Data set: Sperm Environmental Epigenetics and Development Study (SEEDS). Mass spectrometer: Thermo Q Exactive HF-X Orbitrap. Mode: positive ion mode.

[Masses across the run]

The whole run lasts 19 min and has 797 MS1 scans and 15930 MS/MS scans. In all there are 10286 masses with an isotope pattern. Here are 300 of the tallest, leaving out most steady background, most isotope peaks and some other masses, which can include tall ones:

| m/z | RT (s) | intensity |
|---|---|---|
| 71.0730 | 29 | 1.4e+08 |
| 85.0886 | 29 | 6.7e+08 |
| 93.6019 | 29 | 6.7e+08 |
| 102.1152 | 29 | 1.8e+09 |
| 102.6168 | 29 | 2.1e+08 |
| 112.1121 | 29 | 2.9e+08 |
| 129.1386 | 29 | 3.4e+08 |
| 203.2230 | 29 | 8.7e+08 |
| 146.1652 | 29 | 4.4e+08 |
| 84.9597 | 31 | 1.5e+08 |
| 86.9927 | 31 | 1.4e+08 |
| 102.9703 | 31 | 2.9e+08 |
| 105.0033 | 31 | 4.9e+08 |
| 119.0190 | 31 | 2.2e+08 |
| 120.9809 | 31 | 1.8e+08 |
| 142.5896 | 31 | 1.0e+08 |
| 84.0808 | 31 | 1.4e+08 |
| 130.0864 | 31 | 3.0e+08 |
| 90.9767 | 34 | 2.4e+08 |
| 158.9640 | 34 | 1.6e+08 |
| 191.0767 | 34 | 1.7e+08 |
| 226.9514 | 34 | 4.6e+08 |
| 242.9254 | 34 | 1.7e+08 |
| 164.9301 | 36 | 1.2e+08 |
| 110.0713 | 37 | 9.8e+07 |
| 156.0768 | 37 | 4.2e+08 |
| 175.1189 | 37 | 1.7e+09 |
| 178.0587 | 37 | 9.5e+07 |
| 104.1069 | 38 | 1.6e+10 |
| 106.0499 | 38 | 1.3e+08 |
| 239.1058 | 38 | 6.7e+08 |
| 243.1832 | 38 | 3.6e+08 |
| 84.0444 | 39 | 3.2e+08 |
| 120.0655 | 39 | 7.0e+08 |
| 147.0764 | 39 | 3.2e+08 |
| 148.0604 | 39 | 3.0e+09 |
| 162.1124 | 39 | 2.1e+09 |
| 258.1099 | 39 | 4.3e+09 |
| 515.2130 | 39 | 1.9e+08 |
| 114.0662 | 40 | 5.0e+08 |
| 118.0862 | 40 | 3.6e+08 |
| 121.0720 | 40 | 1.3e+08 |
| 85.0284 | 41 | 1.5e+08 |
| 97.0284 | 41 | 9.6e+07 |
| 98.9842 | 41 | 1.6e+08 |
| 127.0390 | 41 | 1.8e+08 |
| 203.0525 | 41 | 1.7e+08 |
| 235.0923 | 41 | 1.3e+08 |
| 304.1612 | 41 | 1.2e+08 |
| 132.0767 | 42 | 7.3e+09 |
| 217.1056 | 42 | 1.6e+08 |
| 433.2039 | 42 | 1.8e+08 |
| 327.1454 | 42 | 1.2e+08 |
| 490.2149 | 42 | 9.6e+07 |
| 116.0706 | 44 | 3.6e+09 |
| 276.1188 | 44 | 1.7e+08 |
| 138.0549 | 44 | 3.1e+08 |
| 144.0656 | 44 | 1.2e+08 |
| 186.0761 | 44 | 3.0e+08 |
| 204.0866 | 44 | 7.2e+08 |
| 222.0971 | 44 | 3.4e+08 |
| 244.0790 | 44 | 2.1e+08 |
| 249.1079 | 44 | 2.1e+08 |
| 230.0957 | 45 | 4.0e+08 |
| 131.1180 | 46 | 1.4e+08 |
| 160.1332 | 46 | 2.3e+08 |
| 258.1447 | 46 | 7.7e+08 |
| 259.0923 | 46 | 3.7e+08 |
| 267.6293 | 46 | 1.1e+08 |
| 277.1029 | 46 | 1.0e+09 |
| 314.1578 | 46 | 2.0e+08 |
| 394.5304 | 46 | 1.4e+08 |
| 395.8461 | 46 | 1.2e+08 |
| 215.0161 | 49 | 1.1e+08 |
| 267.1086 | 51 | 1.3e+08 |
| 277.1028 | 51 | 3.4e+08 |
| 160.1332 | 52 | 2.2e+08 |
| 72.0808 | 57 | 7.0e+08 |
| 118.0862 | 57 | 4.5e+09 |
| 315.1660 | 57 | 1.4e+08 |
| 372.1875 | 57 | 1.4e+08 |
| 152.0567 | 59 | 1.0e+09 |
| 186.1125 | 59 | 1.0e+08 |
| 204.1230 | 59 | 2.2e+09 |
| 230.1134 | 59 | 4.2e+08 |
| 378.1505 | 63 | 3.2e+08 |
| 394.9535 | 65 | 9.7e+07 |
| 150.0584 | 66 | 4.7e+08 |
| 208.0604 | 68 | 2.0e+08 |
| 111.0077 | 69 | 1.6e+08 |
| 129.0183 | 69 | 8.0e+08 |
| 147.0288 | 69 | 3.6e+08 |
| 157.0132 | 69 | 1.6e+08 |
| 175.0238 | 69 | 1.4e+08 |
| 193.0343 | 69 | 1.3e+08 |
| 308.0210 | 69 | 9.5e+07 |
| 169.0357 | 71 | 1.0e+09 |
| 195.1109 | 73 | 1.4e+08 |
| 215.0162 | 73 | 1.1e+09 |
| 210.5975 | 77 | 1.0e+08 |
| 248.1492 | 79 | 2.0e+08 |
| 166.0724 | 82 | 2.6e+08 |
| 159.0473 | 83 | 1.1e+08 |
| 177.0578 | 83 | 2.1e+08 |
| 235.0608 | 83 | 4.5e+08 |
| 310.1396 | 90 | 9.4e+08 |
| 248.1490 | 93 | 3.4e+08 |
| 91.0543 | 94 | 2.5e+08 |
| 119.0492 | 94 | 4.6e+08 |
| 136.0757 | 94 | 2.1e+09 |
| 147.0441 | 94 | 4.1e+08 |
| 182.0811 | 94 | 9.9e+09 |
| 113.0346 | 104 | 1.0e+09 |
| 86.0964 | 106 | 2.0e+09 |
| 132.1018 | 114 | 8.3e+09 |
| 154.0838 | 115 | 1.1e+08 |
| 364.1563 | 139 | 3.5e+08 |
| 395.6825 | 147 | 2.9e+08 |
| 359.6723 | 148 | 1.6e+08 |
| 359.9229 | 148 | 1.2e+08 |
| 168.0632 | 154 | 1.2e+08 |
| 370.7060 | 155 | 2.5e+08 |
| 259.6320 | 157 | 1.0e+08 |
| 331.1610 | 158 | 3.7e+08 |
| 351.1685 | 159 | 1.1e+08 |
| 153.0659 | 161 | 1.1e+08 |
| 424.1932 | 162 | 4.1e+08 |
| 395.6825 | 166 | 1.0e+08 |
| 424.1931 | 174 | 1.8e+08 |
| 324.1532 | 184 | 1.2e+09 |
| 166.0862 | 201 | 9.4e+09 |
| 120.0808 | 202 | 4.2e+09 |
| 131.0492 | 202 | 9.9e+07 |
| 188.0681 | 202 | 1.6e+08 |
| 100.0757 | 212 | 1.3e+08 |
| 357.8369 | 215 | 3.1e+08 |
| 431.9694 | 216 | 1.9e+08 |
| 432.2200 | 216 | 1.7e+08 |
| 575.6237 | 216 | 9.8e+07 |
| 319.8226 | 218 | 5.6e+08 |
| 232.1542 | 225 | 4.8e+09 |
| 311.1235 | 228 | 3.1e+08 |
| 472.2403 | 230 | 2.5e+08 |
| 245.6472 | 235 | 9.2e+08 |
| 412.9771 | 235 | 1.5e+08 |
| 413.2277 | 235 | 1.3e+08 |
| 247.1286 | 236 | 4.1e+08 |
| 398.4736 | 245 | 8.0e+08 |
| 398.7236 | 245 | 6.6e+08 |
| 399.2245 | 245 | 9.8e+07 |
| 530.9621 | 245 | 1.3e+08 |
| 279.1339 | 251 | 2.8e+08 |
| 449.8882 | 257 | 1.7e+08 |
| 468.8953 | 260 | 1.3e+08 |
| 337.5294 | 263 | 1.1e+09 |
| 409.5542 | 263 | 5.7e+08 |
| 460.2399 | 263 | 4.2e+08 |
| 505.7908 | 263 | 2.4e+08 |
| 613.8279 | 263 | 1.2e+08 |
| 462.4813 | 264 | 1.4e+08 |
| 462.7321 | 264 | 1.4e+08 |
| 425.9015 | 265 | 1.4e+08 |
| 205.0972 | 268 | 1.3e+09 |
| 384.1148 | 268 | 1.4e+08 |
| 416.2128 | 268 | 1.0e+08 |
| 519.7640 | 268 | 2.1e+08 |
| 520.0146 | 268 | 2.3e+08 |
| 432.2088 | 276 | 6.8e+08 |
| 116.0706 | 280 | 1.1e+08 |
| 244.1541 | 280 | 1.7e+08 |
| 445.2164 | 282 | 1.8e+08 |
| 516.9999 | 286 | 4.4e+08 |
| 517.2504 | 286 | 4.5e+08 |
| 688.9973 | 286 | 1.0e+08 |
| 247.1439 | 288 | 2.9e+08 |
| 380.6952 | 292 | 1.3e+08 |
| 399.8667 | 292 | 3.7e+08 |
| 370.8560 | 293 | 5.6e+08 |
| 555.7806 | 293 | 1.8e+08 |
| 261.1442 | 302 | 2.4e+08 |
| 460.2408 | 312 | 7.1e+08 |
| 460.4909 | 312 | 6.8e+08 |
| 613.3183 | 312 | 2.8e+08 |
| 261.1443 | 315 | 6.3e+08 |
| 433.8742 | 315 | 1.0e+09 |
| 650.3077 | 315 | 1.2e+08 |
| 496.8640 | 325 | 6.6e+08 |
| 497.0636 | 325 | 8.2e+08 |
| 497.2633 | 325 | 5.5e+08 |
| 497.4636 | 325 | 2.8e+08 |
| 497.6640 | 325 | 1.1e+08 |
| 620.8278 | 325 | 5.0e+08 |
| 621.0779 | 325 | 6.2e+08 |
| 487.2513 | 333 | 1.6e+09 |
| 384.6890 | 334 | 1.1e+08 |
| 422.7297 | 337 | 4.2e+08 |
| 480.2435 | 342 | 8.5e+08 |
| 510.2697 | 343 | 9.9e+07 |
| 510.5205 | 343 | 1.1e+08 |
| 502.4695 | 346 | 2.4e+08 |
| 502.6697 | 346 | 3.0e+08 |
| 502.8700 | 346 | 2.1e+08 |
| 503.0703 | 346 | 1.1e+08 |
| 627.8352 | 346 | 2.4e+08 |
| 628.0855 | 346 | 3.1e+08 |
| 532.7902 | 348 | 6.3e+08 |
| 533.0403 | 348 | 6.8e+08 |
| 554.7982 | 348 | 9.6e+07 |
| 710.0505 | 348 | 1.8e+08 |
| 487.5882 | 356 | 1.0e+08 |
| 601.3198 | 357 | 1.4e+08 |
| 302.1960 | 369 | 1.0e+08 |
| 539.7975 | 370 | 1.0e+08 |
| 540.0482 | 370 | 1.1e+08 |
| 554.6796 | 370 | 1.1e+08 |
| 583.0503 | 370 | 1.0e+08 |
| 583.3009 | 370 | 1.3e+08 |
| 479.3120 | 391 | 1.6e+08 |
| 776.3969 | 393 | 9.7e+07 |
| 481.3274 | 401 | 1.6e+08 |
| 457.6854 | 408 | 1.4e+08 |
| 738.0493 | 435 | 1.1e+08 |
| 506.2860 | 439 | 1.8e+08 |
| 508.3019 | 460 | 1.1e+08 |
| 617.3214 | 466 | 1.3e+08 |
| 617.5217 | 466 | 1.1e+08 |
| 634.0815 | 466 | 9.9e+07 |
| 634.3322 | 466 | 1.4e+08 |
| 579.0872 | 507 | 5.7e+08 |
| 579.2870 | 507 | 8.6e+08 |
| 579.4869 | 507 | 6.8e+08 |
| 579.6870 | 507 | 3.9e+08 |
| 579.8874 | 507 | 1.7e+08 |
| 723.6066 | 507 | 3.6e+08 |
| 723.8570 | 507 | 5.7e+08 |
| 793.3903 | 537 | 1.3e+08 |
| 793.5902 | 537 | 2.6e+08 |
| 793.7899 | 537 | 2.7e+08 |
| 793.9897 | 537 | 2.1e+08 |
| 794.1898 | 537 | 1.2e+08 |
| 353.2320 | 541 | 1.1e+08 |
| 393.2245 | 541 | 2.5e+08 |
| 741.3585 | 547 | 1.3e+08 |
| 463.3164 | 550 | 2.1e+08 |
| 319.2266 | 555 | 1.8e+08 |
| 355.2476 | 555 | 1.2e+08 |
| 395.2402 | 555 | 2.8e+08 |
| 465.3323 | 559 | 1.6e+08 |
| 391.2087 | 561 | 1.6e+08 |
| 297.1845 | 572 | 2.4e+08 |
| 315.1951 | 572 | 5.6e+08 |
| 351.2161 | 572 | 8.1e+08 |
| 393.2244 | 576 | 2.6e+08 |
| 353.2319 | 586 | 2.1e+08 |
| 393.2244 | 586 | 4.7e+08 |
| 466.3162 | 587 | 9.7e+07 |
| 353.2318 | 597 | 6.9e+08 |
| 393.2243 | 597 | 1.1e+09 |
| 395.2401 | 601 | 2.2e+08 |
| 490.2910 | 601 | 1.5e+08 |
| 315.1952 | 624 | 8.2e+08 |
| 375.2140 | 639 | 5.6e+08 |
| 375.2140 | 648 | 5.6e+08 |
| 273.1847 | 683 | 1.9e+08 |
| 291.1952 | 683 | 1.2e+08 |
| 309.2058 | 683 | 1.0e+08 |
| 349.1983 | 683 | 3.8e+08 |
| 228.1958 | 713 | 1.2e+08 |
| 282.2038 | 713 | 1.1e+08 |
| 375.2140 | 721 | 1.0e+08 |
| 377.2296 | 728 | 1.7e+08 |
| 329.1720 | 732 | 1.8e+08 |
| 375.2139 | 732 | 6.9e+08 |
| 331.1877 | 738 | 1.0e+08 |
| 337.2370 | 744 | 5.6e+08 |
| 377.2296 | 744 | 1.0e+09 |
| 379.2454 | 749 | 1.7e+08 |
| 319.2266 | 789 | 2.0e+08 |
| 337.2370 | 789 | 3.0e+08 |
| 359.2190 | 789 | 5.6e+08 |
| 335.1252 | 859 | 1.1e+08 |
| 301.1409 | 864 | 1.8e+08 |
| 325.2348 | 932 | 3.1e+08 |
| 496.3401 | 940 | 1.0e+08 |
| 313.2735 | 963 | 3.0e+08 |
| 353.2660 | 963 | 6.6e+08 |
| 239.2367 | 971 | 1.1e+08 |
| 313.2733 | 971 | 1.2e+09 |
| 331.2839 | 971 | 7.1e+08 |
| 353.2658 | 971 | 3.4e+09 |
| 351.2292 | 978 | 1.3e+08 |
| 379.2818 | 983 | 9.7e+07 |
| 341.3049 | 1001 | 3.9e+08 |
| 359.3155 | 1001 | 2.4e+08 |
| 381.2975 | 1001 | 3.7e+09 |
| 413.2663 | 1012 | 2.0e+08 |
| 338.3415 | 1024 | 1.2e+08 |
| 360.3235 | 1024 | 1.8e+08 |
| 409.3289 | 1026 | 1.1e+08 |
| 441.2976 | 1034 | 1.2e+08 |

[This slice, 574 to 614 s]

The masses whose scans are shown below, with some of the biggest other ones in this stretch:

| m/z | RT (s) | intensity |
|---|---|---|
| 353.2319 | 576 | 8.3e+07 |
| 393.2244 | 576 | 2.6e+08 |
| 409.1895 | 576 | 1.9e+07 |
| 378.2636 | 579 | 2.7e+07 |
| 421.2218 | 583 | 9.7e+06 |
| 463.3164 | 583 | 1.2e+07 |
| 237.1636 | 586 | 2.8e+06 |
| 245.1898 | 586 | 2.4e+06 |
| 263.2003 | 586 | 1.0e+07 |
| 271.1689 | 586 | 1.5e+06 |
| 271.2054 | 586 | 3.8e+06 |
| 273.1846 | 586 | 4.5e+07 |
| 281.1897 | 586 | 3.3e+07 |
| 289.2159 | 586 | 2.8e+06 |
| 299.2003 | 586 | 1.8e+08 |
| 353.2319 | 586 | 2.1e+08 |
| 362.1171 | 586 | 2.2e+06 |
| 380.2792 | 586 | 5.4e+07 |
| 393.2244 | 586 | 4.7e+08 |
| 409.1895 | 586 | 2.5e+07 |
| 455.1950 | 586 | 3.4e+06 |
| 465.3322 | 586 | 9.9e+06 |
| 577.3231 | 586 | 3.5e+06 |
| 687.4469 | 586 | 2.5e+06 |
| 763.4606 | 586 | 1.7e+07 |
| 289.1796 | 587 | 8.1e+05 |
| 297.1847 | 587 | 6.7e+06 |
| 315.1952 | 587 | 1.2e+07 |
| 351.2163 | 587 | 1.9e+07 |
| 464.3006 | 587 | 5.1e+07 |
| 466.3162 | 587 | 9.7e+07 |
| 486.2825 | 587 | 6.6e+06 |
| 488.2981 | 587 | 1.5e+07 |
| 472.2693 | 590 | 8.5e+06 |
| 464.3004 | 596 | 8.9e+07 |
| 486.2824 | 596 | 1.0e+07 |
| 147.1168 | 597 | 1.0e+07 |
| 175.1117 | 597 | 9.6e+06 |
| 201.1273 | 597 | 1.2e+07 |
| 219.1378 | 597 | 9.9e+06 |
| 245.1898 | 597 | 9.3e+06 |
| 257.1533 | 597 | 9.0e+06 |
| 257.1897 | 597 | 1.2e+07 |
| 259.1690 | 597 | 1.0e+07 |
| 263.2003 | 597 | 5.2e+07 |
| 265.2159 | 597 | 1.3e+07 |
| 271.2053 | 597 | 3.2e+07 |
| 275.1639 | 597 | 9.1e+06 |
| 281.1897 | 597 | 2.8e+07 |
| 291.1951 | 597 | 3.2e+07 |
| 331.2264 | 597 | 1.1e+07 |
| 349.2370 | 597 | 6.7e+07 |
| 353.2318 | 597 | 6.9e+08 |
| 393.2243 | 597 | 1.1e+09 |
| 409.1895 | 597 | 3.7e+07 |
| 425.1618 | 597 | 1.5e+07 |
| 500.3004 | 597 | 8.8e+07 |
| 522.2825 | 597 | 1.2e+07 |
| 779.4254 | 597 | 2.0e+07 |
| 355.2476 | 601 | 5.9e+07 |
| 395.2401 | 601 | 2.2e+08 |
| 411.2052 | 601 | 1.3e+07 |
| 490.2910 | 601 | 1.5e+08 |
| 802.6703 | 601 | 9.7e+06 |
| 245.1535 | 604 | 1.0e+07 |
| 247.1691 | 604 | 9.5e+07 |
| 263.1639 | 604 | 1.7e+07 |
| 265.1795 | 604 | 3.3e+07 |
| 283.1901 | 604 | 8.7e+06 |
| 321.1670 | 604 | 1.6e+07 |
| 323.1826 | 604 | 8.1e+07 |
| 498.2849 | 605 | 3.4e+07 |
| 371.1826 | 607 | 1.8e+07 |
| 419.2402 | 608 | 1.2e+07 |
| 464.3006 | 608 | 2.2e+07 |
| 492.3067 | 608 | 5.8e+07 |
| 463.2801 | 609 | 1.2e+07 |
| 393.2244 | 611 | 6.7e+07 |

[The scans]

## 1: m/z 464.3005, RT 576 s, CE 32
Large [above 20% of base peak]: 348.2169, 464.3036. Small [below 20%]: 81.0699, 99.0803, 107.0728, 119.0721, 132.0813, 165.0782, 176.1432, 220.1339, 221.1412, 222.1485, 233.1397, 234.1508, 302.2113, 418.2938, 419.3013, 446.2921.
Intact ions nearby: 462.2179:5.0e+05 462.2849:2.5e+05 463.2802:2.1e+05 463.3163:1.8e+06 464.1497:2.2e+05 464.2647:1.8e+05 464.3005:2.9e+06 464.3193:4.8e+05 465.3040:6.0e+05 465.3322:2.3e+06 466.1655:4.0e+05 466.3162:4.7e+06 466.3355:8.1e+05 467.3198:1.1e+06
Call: The ion is C26H42NO6+. (p = 0.97).
Peaks: 81.0699 = C6H9+; 99.0803 = C6H11O+; 119.0721 = C8H9N+•; 132.0813 = C9H10N+; 165.0782 = C9H11NO2+•; 176.1432 = C12H18N+; 220.1339 = C13H18NO2+; 222.1485 = C13H20NO2+; 302.2113 = C19H28NO2+; 348.2169 = C20H30NO4+; 446.2921 = C26H40NO5+ (loss of H2O); 464.3036 = C26H42NO6+ precursor

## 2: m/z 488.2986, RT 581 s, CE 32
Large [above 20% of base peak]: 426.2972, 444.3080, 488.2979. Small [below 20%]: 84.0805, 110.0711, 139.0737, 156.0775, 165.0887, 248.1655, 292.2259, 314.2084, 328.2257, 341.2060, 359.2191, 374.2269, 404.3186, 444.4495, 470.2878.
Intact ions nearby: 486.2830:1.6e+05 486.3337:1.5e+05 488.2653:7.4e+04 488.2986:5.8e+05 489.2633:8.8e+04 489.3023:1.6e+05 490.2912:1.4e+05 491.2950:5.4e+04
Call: Ion C26H43NNaO6+, likely [M+Na]+ of C26H43NO6; structure open. (p = 0.86).
Peaks: 84.0805 = C5H10N+; 139.0737 = C6H12NaO2+; 165.0887 = C8H14NaO2+; 314.2084 = C18H29NNaO2+; 328.2257 = C19H31NNaO2+; 359.2191 = C20H32NaO4+; 426.2972 = C25H41NNaO3+ (loss of CH2O3); 444.3080 = C25H43NNaO4+ (loss of CO2); 470.2878 = C26H41NNaO5+ (loss of H2O); 488.2979 = C26H43NNaO6+ precursor

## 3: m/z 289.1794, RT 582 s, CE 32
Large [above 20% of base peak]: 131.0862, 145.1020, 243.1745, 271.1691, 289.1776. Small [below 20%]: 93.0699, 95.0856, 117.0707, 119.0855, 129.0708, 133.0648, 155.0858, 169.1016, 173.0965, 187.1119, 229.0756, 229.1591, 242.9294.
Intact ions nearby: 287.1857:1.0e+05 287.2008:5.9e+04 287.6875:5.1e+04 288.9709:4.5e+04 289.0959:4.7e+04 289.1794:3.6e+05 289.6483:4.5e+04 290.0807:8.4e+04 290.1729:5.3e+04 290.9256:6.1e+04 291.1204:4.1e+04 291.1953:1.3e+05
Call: Neutral losses: H2O to 271.1691, CH2O2 to 243.1745, C2H4O2 to 229.1591. Small ions: 169.1016 C13H13+, 155.0858 C12H11+, 131.0862 C10H11+, 119.0855 C9H11+, 95.0856 C7H11+, 93.0699 C7H9+.

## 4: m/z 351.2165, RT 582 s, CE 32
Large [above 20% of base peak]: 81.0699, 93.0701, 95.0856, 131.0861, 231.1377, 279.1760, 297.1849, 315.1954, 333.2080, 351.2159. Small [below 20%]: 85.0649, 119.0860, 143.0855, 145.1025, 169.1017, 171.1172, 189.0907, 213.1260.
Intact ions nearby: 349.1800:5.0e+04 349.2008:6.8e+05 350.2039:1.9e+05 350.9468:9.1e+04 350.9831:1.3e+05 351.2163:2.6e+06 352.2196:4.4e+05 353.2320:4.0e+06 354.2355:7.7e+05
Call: Ion C20H31O5+, likely [M+H]+ of C20H30O5; structure open. (p = 0.75).
Peaks: 81.0699 = C6H9+; 85.0649 = C5H9O+; 93.0701 = C7H9+; 95.0856 = C7H11+; 119.0860 = C9H11+; 131.0861 = C10H11+; 143.0855 = C11H11+; 169.1017 = C13H13+; 171.1172 = C13H15+; 189.0907 = C12H13O2+; 231.1377 = C15H19O2+; 297.1849 = C20H25O2+ (loss of 3 H2O); 315.1954 = C20H27O3+ (loss of 2 H2O); 351.2159 = C20H31O5+ precursor

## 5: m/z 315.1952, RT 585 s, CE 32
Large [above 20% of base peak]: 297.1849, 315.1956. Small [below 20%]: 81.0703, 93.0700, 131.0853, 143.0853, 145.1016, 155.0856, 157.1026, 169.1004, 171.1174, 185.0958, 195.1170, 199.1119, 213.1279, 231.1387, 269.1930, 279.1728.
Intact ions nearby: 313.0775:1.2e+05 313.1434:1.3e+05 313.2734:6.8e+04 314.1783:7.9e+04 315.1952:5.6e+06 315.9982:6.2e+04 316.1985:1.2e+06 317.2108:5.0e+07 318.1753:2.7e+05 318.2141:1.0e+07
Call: The ion is C20H27O3+. (p = 1.00).
Chance of each structure for C20H28O4 [M+H-H2O]+: 0.15 PGB3 (LMFA03010141), CCC=CCC(O)C=CC1=C(CC=CCCCC(=O)O)C(=O)CC1; 0.85 other
Peaks: 81.0703 = C6H9+; 93.0700 = C7H9+; 131.0853 = C10H11+; 143.0853 = C11H11+; 145.1016 = C11H13+; 155.0856 = C12H11+; 169.1004 = C13H13+; 171.1174 = C13H15+; 185.0958 = C13H13O+; 195.1170 = C15H15+; 199.1119 = C14H15O+; 213.1279 = C15H17O+; 231.1387 = C15H19O2+ (loss of C5H8O); 297.1849 = C20H25O2+ (loss of H2O); 315.1956 = C20H27O3+ precursor

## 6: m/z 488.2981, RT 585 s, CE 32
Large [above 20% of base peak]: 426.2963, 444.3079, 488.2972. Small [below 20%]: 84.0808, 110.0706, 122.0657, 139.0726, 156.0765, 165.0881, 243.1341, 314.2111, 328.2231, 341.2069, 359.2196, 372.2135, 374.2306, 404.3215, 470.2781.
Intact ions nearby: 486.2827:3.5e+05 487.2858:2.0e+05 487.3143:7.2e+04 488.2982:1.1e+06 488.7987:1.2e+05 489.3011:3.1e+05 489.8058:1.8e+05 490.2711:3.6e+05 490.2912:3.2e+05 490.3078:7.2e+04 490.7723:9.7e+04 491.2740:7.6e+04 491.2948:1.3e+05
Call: Ion C26H43NNaO6+, likely [M+Na]+ of C26H43NO6; structure open. (p = 0.86).
Peaks: 84.0808 = C5H10N+; 139.0726 = C6H12NaO2+; 165.0881 = C8H14NaO2+; 314.2111 = C20H28NO2+; 359.2196 = C20H32NaO4+; 372.2135 = C20H31NNaO4+; 374.2306 = C20H33NNaO4+; 444.3079 = C25H43NNaO4+ (loss of CO2); 488.2972 = C26H43NNaO6+ precursor

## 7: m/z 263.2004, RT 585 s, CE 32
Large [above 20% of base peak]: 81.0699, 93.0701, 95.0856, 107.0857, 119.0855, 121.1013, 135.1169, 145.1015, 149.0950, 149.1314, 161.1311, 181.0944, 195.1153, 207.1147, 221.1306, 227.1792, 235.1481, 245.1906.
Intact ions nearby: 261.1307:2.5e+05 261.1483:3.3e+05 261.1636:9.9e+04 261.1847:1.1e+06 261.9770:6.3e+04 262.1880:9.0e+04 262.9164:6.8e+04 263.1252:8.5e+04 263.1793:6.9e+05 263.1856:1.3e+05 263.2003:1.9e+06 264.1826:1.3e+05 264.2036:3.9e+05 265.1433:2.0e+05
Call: Tentatively the lipid FA 17:3;O (C17H28O3, [M+H-H2O]+). (p = 0.53).
Peaks: 81.0699 = C6H9+; 93.0701 = C7H9+; 95.0856 = C7H11+; 107.0857 = C8H11+; 119.0855 = C9H11+; 121.1013 = C9H13+; 135.1169 = C10H15+; 145.1015 = C11H13+; 227.1792 = C17H23+ (loss of 2 H2O); 245.1906 = C17H25O+ (loss of H2O)

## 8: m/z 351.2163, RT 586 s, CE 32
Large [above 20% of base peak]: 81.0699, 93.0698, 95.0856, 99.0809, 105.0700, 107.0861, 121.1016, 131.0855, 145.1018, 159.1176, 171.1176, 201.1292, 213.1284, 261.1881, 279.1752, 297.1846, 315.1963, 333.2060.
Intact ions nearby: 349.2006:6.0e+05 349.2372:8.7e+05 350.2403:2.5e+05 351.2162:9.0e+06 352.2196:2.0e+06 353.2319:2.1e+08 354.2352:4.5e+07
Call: Ion C20H31O5+, likely [M+H]+ of C20H30O5; structure open. (p = 0.75).
Peaks: 81.0699 = C6H9+; 93.0698 = C7H9+; 95.0856 = C7H11+; 99.0809 = C6H11O+; 105.0700 = C8H9+; 107.0861 = C8H11+; 121.1016 = C9H13+; 131.0855 = C10H11+; 145.1018 = C11H13+; 159.1176 = C12H15+; 171.1176 = C13H15+; 279.1752 = C20H23O+; 297.1846 = C20H25O2+ (loss of 3 H2O); 315.1963 = C20H27O3+ (loss of 2 H2O); 333.2060 = C20H29O4+ (loss of H2O)

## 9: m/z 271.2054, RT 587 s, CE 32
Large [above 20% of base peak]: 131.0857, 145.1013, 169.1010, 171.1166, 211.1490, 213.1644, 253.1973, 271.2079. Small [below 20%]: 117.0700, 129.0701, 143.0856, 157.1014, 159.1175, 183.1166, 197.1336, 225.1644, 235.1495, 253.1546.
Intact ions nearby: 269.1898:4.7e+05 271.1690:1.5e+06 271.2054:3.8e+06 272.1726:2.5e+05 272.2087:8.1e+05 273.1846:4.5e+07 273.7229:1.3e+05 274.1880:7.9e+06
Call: Neutral losses: C2H6O to 225.1644. Small ions: 171.1166 C13H15+, 169.1010 C13H13+, 159.1175 C12H15+, 157.1014 C12H13+, 145.1013 C11H13+, 143.0856 C11H11+, 131.0857 C10H11+, 129.0701 C10H9+, 117.0700 C9H9+.

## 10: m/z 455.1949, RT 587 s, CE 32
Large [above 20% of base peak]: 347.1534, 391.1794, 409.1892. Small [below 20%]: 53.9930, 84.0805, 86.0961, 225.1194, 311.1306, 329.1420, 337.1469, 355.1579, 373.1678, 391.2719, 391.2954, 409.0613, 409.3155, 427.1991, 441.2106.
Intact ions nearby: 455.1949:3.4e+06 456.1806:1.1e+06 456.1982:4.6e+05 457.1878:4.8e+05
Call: Neutral losses: CH2O2 to 409.1892, CH2O2 + H2O to 391.1794. Candidate ion formulas, none certain: C21H32N2O7P+ 0.08.

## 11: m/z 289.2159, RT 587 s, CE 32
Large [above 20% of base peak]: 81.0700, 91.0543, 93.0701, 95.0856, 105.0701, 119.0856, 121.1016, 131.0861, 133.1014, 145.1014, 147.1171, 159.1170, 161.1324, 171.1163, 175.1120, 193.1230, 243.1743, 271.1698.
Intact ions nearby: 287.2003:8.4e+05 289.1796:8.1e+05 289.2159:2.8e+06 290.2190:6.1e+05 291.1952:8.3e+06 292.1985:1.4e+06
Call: Neutral losses: C2H6O to 243.1743. Small ions: 171.1163 C13H15+, 161.1324 C12H17+, 159.1170 C12H15+, 147.1171 C11H15+, 145.1014 C11H13+, 133.1014 C10H13+, 131.0861 C10H11+, 121.1016 C9H13+, 119.0856 C9H11+, 105.0701 C8H9+, 95.0856 C7H11+, 93.0701 C7H9+, 91.0543 C7H7+, 81.0700 C6H9+.

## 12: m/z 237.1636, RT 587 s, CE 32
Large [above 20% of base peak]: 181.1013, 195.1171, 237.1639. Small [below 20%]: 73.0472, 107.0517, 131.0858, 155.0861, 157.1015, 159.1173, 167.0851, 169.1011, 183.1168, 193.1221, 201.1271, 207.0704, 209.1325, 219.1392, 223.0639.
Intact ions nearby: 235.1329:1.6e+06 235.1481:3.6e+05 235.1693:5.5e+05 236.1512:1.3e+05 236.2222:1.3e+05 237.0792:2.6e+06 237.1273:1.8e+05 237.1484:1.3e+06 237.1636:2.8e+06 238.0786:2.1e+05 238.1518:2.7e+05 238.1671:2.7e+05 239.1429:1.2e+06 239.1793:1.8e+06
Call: The ion is C18H21+. Possibly formed in the source. (p = 0.93).
Peaks: 131.0858 = C10H11+; 155.0861 = C12H11+ (loss of C6H10); 157.1015 = C12H13+ (loss of C6H8); 159.1173 = C12H15+ (loss of C6H6); 167.0851 = C13H11+ (loss of C5H10); 169.1011 = C13H13+ (loss of C5H8); 181.1013 = C14H13+ (loss of C4H8); 183.1168 = C14H15+ (loss of C4H6); 195.1171 = C15H15+ (loss of C3H6); 209.1325 = C16H17+ (loss of C2H4); 237.1639 = C18H21+ precursor

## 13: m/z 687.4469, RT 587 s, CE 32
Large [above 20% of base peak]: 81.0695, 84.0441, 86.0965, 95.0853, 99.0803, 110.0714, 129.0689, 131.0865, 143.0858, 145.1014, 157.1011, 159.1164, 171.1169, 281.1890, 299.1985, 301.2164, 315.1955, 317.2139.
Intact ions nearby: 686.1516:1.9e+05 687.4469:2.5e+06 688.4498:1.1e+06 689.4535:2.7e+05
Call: Small ions: 171.1169 C13H15+, 159.1164 C12H15+, 157.1011 C12H13+, 145.1014 C11H13+, 143.0858 C11H11+, 110.0714 C5H8N3+, 99.0803 C6H11O+, 95.0853 C7H11+, 86.0965 C5H12N+, 84.0441 C4H6NO+, 81.0695 C6H9+.

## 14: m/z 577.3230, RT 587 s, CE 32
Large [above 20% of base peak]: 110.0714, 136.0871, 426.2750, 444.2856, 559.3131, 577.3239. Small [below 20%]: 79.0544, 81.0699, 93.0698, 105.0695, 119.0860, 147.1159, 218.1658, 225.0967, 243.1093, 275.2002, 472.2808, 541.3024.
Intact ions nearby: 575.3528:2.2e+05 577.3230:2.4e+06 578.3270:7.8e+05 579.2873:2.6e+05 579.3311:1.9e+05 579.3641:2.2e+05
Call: Ion formula probably C29H45N4O8+. (p = 0.63).
Peaks: 81.0699 = C6H9+; 93.0698 = C7H9+; 105.0695 = C8H9+; 110.0714 = C5H8N3+; 136.0871 = C7H10N3+; 218.1658 = C13H20N3+; 225.0967 = C8H17O7+; 243.1093 = C9H15N4O4+; 426.2750 = C25H36N3O3+; 444.2856 = C25H38N3O4+; 472.2808 = C26H38N3O5+; 541.3024 = C29H41N4O6+ (loss of 2 H2O); 559.3131 = C29H43N4O7+ (loss of H2O); 577.3239 = C29H45N4O8+ precursor

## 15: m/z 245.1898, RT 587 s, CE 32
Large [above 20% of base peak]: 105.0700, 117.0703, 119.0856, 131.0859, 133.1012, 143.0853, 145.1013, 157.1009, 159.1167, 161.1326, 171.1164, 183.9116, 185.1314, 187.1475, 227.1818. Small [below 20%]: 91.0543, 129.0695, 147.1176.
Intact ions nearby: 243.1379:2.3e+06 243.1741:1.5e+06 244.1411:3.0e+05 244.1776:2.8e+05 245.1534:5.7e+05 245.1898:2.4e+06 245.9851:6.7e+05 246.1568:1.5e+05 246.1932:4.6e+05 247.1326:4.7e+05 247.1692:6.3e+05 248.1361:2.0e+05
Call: Comes out with scan 7, and the two masses fit one molecule, C17H28O3, as [M+H-H2O]+ there and [M+H-2H2O]+ here. From this scan alone: Small ions: 171.1164 C13H15+, 161.1326 C12H17+, 159.1167 C12H15+, 157.1009 C12H13+, 145.1013 C11H13+, 143.0853 C11H11+, 133.1012 C10H13+, 131.0859 C10H11+, 129.0695 C10H9+, 119.0856 C9H11+, 117.0703 C9H9+, 105.0700 C8H9+, 91.0543 C7H7+.

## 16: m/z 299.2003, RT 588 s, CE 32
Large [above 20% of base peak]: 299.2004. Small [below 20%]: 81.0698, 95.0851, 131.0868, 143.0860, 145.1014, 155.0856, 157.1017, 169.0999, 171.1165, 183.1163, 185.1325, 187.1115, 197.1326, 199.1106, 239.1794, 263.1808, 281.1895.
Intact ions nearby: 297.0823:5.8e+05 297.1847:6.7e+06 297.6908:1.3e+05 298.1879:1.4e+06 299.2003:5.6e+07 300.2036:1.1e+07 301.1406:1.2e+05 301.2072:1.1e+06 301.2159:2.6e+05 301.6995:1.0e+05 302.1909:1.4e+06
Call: The ion is C20H27O2+. (p = 1.00).
Peaks: 81.0698 = C6H9+; 95.0851 = C7H11+; 143.0860 = C11H11+; 145.1014 = C11H13+; 155.0856 = C12H11+; 157.1017 = C12H13+; 171.1165 = C13H15+; 183.1163 = C14H15+; 185.1325 = C14H17+; 187.1115 = C13H15O+; 197.1326 = C15H17+; 239.1794 = C18H23+ (loss of C2H4O2); 281.1895 = C20H25O+ (loss of H2O); 299.2004 = C20H27O2+ precursor

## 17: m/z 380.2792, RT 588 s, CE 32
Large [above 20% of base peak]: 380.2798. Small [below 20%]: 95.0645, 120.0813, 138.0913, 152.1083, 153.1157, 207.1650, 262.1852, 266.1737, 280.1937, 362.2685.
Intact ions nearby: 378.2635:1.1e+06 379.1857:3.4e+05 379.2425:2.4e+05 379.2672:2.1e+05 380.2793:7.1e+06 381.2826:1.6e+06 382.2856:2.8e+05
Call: Ion formula probably C22H38NO4+. A better scan would help confirm this.

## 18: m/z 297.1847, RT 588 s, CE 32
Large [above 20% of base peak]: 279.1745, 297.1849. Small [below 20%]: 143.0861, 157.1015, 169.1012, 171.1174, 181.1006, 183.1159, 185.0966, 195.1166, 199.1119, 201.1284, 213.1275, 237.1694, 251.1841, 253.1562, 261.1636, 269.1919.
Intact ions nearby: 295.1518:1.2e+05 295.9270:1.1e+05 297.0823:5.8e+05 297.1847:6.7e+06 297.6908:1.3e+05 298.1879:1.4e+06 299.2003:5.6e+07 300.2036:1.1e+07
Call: The ion is C20H25O2+. (p = 1.00).
Peaks: 143.0861 = C11H11+; 157.1015 = C12H13+; 169.1012 = C13H13+; 171.1174 = C13H15+; 181.1006 = C14H13+; 185.0966 = C13H13O+; 195.1166 = C15H15+; 199.1119 = C14H15O+ (loss of C6H10O); 201.1284 = C14H17O+ (loss of C6H8O); 213.1275 = C15H17O+ (loss of C5H8O); 261.1636 = C20H21+ (loss of 2 H2O); 279.1745 = C20H23O+ (loss of H2O); 297.1849 = C20H25O2+ precursor

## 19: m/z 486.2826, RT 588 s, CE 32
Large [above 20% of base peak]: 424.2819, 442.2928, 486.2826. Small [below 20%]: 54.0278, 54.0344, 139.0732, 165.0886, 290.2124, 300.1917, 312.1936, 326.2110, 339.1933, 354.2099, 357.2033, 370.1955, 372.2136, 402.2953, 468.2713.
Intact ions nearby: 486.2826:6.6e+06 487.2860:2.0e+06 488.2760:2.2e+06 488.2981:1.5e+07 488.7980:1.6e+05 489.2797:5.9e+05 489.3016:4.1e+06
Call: Ion C26H41NNaO6+, likely [M+Na]+ of C26H41NO6; structure open. (p = 0.83).
Peaks: 312.1936 = C18H27NNaO2+; 326.2110 = C21H28NO2+; 339.1933 = C20H28NaO3+; 357.2033 = C20H30NaO4+; 372.2136 = C20H31NNaO4+; 424.2819 = C25H39NNaO3+ (loss of CH2O3); 442.2928 = C25H41NNaO4+ (loss of CO2); 468.2713 = C26H39NNaO5+ (loss of H2O); 486.2826 = C26H41NNaO6+ precursor

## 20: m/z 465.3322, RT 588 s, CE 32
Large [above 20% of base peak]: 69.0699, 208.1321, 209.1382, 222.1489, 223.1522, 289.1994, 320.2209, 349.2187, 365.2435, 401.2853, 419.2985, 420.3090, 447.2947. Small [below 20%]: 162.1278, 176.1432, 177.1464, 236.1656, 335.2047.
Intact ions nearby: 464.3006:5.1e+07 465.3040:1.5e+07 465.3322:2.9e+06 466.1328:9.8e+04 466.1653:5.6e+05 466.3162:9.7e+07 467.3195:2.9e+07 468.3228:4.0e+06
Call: Small ions: 162.1278 C11H16N+, 69.0699 C5H9+. The spectrum may be mixed.

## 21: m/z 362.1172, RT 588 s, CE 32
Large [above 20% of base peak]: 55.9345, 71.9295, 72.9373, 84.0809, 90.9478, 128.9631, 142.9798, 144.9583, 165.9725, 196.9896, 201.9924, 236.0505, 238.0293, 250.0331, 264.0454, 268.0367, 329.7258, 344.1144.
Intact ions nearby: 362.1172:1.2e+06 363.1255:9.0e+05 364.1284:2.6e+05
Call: Likely iron adduct ion: FeC18H26O4+. (p = 0.87)

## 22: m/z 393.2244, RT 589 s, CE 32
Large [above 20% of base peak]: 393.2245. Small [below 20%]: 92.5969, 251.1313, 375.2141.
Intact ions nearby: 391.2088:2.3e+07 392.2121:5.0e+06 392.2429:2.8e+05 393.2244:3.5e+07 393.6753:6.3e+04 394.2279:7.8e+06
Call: The ion is C20H34NaO6+. A better scan would help confirm this. (p = 0.98).
Chance of each structure for C20H34O6 [M+Na]+: 0.32 6-keto-PGF1a, CCCCCC(O)C=CC1C(O)CC(O)C1CC(=O)CCCCC(=O)O; 0.07 CC1(O)CC23CC1CCC2C(C)(O)C1CC(O)C(C)(C)C1(O)C(O)C3O; 0.06 grayanotoxin III, CC1(O)CC23CC(O)C4(O)C(CC(O)C4(C)C)C(C)(O)C2CCC1C3O; 0.55 other
Peaks: 375.2141 = C20H32NaO5+ (loss of H2O); 393.2245 = C20H34NaO6+ precursor

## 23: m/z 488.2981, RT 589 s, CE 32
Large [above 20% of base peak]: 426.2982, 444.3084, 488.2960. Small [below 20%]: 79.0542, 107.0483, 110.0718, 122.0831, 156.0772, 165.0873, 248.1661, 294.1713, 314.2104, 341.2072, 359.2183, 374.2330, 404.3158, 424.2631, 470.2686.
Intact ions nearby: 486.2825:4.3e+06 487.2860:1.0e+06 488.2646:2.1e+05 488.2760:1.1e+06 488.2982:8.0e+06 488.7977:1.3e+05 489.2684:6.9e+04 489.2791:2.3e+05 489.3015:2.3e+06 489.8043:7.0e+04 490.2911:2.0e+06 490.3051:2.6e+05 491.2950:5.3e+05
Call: Ion C26H43NNaO6+, likely [M+Na]+ of C26H43NO6; structure open. (p = 0.83).
Peaks: 79.0542 = C6H7+; 294.1713 = C16H24NO4+; 314.2104 = C18H29NNaO2+; 359.2183 = C20H32NaO4+; 374.2330 = C22H32NO4+; 404.3158 = C25H42NO3+ (loss of CHNaO3); 426.2982 = C25H41NNaO3+ (loss of CH2O3); 444.3084 = C25H43NNaO4+ (loss of CO2); 488.2960 = C26H43NNaO6+ precursor

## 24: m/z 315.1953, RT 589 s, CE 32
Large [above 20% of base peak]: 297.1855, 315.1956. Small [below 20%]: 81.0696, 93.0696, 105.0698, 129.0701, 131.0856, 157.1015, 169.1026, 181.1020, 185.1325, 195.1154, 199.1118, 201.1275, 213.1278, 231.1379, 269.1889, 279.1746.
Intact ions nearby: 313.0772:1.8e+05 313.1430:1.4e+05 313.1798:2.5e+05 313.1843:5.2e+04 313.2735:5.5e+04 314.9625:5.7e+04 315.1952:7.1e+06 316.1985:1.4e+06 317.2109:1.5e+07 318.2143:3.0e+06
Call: The ion is C20H27O3+. (p = 1.00).
Peaks: 81.0696 = C6H9+; 93.0696 = C7H9+; 105.0698 = C8H9+; 129.0701 = C10H9+; 131.0856 = C10H11+; 157.1015 = C12H13+; 181.1020 = C14H13+; 185.1325 = C14H17+; 199.1118 = C14H15O+; 201.1275 = C14H17O+; 213.1278 = C15H17O+; 231.1379 = C15H19O2+ (loss of C5H8O); 279.1746 = C20H23O+ (loss of 2 H2O); 297.1855 = C20H25O2+ (loss of H2O); 315.1956 = C20H27O3+ precursor

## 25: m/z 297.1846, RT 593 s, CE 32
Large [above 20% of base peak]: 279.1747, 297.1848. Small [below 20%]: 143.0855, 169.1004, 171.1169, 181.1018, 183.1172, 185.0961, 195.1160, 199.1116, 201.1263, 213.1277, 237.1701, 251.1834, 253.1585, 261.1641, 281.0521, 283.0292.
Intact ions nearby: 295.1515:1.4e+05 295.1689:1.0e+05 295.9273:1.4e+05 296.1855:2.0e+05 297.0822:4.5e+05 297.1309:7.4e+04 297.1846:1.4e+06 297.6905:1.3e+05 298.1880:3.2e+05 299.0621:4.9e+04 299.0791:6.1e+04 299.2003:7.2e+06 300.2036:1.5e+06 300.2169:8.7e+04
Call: The ion is C20H25O2+. (p = 1.00).
Peaks: 143.0855 = C11H11+; 169.1004 = C13H13+; 171.1169 = C13H15+; 181.1018 = C14H13+; 183.1172 = C14H15+; 185.0961 = C13H13O+; 195.1160 = C15H15+; 199.1116 = C14H15O+ (loss of C6H10O); 213.1277 = C15H17O+ (loss of C5H8O); 253.1585 = C18H21O+ (loss of C2H4O); 261.1641 = C20H21+ (loss of 2 H2O); 279.1747 = C20H23O+ (loss of H2O); 297.1848 = C20H25O2+ precursor

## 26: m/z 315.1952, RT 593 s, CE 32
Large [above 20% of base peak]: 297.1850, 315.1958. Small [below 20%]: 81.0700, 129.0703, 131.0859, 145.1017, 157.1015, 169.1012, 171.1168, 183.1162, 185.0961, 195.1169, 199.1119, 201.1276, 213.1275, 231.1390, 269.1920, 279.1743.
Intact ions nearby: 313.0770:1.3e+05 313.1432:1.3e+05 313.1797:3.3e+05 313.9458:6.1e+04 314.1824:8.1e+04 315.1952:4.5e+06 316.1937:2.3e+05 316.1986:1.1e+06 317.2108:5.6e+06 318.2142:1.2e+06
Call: The ion is C20H27O3+. (p = 1.00).
Peaks: 81.0700 = C6H9+; 129.0703 = C10H9+; 131.0859 = C10H11+; 145.1017 = C11H13+; 157.1015 = C12H13+; 169.1012 = C13H13+; 171.1168 = C13H15+; 183.1162 = C14H15+; 185.0961 = C13H13O+; 195.1169 = C15H15+; 199.1119 = C14H15O+; 201.1276 = C14H17O+; 213.1275 = C15H17O+; 231.1390 = C15H19O2+ (loss of C5H8O); 279.1743 = C20H23O+ (loss of 2 H2O); 297.1850 = C20H25O2+ (loss of H2O); 315.1958 = C20H27O3+ precursor

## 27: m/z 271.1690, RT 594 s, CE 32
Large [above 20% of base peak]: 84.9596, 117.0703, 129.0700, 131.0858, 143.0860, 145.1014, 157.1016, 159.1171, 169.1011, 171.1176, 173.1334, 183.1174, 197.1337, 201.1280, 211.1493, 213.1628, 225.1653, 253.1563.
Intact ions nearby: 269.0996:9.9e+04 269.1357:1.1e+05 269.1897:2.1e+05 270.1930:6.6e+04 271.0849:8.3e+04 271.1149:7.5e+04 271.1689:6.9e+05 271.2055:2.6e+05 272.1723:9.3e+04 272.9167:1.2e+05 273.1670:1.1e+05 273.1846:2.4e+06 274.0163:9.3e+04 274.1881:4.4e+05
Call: The ion is C18H23O2+. (p = 1.00).
Peaks: 117.0703 = C9H9+; 129.0700 = C10H9+; 131.0858 = C10H11+; 143.0860 = C11H11+; 145.1014 = C11H13+; 157.1016 = C12H13+; 159.1171 = C12H15+; 169.1011 = C13H13+; 171.1176 = C13H15+; 173.1334 = C13H17+ (loss of C5H6O2); 183.1174 = C14H15+ (loss of C4H8O2); 201.1280 = C14H17O+ (loss of C4H6O)

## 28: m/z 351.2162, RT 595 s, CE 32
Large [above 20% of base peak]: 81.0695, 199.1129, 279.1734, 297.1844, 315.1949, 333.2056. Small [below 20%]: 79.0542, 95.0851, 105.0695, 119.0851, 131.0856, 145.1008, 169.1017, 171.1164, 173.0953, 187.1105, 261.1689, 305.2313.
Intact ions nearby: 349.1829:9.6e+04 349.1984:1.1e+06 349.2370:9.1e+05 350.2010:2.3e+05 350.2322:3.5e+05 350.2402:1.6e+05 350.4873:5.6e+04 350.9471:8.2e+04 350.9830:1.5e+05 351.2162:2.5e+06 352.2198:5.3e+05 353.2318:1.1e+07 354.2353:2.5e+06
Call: Ion C20H31O5+, likely [M+H]+ of C20H30O5; structure open. (p = 0.75).
Peaks: 79.0542 = C6H7+; 81.0695 = C6H9+; 95.0851 = C7H11+; 105.0695 = C8H9+; 119.0851 = C9H11+; 131.0856 = C10H11+; 145.1008 = C11H13+; 169.1017 = C13H13+; 171.1164 = C13H15+; 173.0953 = C12H13O+; 261.1689 = C13H25O5+ (loss of C7H6); 297.1844 = C20H25O2+ (loss of 3 H2O); 315.1949 = C20H27O3+ (loss of 2 H2O); 333.2056 = C20H29O4+ (loss of H2O)

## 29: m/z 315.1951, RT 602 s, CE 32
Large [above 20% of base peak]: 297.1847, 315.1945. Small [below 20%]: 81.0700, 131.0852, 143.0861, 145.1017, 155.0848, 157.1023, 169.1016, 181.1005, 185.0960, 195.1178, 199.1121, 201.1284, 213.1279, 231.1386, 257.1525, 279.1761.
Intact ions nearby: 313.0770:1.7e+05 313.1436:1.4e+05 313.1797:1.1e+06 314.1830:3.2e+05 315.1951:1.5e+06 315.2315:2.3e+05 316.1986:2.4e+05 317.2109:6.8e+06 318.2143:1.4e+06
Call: The ion is C20H27O3+. (p = 1.00).
Chance of each structure for C20H28O4 [M+H-H2O]+: 0.15 PGB3 (LMFA03010141), CCC=CCC(O)C=CC1=C(CC=CCCCC(=O)O)C(=O)CC1; 0.85 other
Peaks: 81.0700 = C6H9+; 131.0852 = C10H11+; 143.0861 = C11H11+; 145.1017 = C11H13+; 155.0848 = C12H11+; 169.1016 = C13H13+; 181.1005 = C14H13+; 185.0960 = C13H13O+; 195.1178 = C15H15+; 199.1121 = C14H15O+; 201.1284 = C14H17O+; 213.1279 = C15H17O+; 231.1386 = C15H19O2+ (loss of C5H8O); 297.1847 = C20H25O2+ (loss of H2O); 315.1945 = C20H27O3+ precursor

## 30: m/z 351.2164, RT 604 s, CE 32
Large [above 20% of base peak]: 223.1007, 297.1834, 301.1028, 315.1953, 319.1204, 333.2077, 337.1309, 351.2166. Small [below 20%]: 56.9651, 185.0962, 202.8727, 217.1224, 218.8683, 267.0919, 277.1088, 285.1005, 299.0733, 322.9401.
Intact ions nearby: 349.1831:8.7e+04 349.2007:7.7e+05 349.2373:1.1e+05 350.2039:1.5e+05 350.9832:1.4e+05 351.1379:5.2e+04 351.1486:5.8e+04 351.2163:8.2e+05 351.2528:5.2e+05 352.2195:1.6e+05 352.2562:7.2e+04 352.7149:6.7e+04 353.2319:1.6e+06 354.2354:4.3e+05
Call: Ion C20H31O5+, likely [M+H]+ of C20H30O5; structure open. Some main peaks are unassigned, so the spectrum may be mixed.

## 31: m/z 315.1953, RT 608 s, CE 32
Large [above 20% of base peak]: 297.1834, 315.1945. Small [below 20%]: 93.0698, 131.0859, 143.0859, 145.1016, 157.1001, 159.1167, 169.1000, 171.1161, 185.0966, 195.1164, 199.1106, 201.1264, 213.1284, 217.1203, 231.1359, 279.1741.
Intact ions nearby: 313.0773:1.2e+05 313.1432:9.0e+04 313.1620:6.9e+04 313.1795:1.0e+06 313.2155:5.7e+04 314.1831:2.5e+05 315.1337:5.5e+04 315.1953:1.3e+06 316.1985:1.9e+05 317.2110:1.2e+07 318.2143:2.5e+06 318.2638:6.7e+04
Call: The ion is C20H27O3+. A better scan would help confirm this. (p = 0.98).
Peaks: 93.0698 = C7H9+; 131.0859 = C10H11+; 143.0859 = C11H11+; 145.1016 = C11H13+; 159.1167 = C12H15+; 171.1161 = C13H15+; 185.0966 = C13H13O+; 195.1164 = C15H15+; 213.1284 = C15H17O+; 279.1741 = C20H23O+ (loss of 2 H2O); 315.1945 = C20H27O3+ precursor

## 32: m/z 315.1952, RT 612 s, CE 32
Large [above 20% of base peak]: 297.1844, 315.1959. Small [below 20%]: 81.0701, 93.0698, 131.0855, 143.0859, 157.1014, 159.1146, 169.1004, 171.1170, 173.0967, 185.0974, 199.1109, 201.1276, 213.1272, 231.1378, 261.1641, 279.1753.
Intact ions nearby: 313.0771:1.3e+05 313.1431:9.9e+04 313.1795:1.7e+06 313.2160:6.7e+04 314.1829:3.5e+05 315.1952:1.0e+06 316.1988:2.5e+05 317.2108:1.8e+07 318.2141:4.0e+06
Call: The ion is C20H27O3+. (p = 1.00).
Peaks: 81.0701 = C6H9+; 93.0698 = C7H9+; 131.0855 = C10H11+; 143.0859 = C11H11+; 157.1014 = C12H13+; 169.1004 = C13H13+; 171.1170 = C13H15+; 173.0967 = C12H13O+; 201.1276 = C14H17O+; 213.1272 = C15H17O+; 231.1378 = C15H19O2+ (loss of C5H8O); 261.1641 = C20H21+ (loss of 3 H2O); 279.1753 = C20H23O+ (loss of 2 H2O); 297.1844 = C20H25O2+ (loss of H2O); 315.1959 = C20H27O3+ precursor

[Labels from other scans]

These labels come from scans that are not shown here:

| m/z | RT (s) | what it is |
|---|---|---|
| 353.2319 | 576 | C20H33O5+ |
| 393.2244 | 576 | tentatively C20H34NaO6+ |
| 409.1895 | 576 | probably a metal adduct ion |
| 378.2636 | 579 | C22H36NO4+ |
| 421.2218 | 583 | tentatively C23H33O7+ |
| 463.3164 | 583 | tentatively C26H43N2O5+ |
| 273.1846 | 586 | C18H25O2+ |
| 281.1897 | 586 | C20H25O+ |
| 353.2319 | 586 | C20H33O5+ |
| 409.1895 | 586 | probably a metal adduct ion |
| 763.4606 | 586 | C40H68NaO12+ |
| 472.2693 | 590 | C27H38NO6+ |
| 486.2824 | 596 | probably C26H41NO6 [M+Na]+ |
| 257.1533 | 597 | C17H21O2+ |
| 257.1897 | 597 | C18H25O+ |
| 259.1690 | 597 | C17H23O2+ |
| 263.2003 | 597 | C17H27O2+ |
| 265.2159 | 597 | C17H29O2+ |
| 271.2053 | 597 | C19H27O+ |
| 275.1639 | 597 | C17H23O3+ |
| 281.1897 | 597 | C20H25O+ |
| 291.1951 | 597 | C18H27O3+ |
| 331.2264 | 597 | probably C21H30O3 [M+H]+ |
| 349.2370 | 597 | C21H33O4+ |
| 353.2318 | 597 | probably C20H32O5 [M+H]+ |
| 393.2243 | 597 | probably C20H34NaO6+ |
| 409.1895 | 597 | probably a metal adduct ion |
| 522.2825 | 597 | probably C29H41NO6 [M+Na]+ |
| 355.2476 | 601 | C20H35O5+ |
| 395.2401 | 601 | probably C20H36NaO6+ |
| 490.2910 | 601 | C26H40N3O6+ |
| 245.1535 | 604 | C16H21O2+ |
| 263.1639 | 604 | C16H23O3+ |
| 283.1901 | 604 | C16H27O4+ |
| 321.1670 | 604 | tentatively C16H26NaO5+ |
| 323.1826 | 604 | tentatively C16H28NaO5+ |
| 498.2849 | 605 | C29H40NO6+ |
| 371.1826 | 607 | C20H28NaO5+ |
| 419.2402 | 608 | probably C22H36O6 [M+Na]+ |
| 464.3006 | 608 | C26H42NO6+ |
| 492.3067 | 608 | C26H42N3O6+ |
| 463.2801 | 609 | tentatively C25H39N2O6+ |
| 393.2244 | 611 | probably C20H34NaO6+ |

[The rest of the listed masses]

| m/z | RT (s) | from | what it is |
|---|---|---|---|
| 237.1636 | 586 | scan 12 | probably C18H21+ |
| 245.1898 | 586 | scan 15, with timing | probably [M+H-2H2O]+ of the molecule that gives 263.2003 (tentatively FA 17:3;O) |
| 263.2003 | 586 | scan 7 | tentatively FA 17:3;O, C17H28O3 [M+H-H2O]+ |
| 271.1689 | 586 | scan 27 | C18H23O2+ |
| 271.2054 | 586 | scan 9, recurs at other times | no label (perhaps background, or a peak's tail) |
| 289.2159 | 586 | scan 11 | no label |
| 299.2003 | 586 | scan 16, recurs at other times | C20H27O2+ (perhaps background, or a peak's tail) |
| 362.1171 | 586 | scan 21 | probably an iron adduct ion |
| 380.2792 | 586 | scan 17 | tentatively C22H38NO4+ |
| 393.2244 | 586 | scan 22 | probably C20H34NaO6+ |
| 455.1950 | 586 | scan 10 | no label |
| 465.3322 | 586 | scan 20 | no label |
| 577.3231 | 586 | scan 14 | tentatively C29H45N4O8+ |
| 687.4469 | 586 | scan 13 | no label |
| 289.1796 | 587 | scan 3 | no label |
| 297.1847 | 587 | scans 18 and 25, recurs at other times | C20H25O2+ (perhaps background, or a peak's tail) |
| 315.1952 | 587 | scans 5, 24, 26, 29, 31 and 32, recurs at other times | C20H27O3+ (perhaps background, or a peak's tail) |
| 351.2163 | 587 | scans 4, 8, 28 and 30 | probably C20H30O5 [M+H]+ |
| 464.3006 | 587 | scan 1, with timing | probably [M+H]+ of the molecule that gives 486.2825 (C26H41NO6) |
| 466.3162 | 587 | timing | probably [M+H]+ of the molecule that gives 488.2981 (C26H43NO6) |
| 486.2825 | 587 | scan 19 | probably C26H41NO6 [M+Na]+ |
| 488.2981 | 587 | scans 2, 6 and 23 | probably C26H43NO6 [M+Na]+ |
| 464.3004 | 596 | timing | probably [M+H]+ of the molecule that gives 486.2824 (C26H41NO6) |
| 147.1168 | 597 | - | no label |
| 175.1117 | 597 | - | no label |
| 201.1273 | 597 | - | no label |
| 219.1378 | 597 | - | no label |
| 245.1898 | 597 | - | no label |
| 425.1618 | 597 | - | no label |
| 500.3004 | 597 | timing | probably [M+H]+ of the molecule that gives 522.2825 (C29H41NO6) |
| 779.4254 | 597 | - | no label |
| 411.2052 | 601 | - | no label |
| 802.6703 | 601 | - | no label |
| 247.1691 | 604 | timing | probably [M+H-2H2O]+ of the molecule that gives 283.1901 (C16H26O4) |
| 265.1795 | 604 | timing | probably [M+H-H2O]+ of the molecule that gives 283.1901 (C16H26O4) |

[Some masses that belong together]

- At 586 s, 2 masses probably come from one molecule, tentatively FA 17:3;O (C17H28O3): 263.2003 [M+H-H2O]+ and 245.1898 [M+H-2H2O]+.
- At 587 s, 2 masses probably come from one molecule, C26H43NO6: 488.2981 [M+Na]+ and 466.3162 [M+H]+.
- At 587 s, 2 masses probably come from one molecule, C26H41NO6: 486.2825 [M+Na]+ and 464.3006 [M+H]+.
- At 596 s, 2 masses probably come from one molecule, C26H41NO6: 486.2824 [M+Na]+ and 464.3004 [M+H]+.
- At 597 s, 2 masses probably come from one molecule, C29H41NO6: 522.2825 [M+Na]+ and 500.3004 [M+H]+.
- At 604 s, 3 masses probably come from one molecule, C16H26O4: 283.1901 [M+H]+, 265.1795 [M+H-H2O]+ and 247.1691 [M+H-2H2O]+.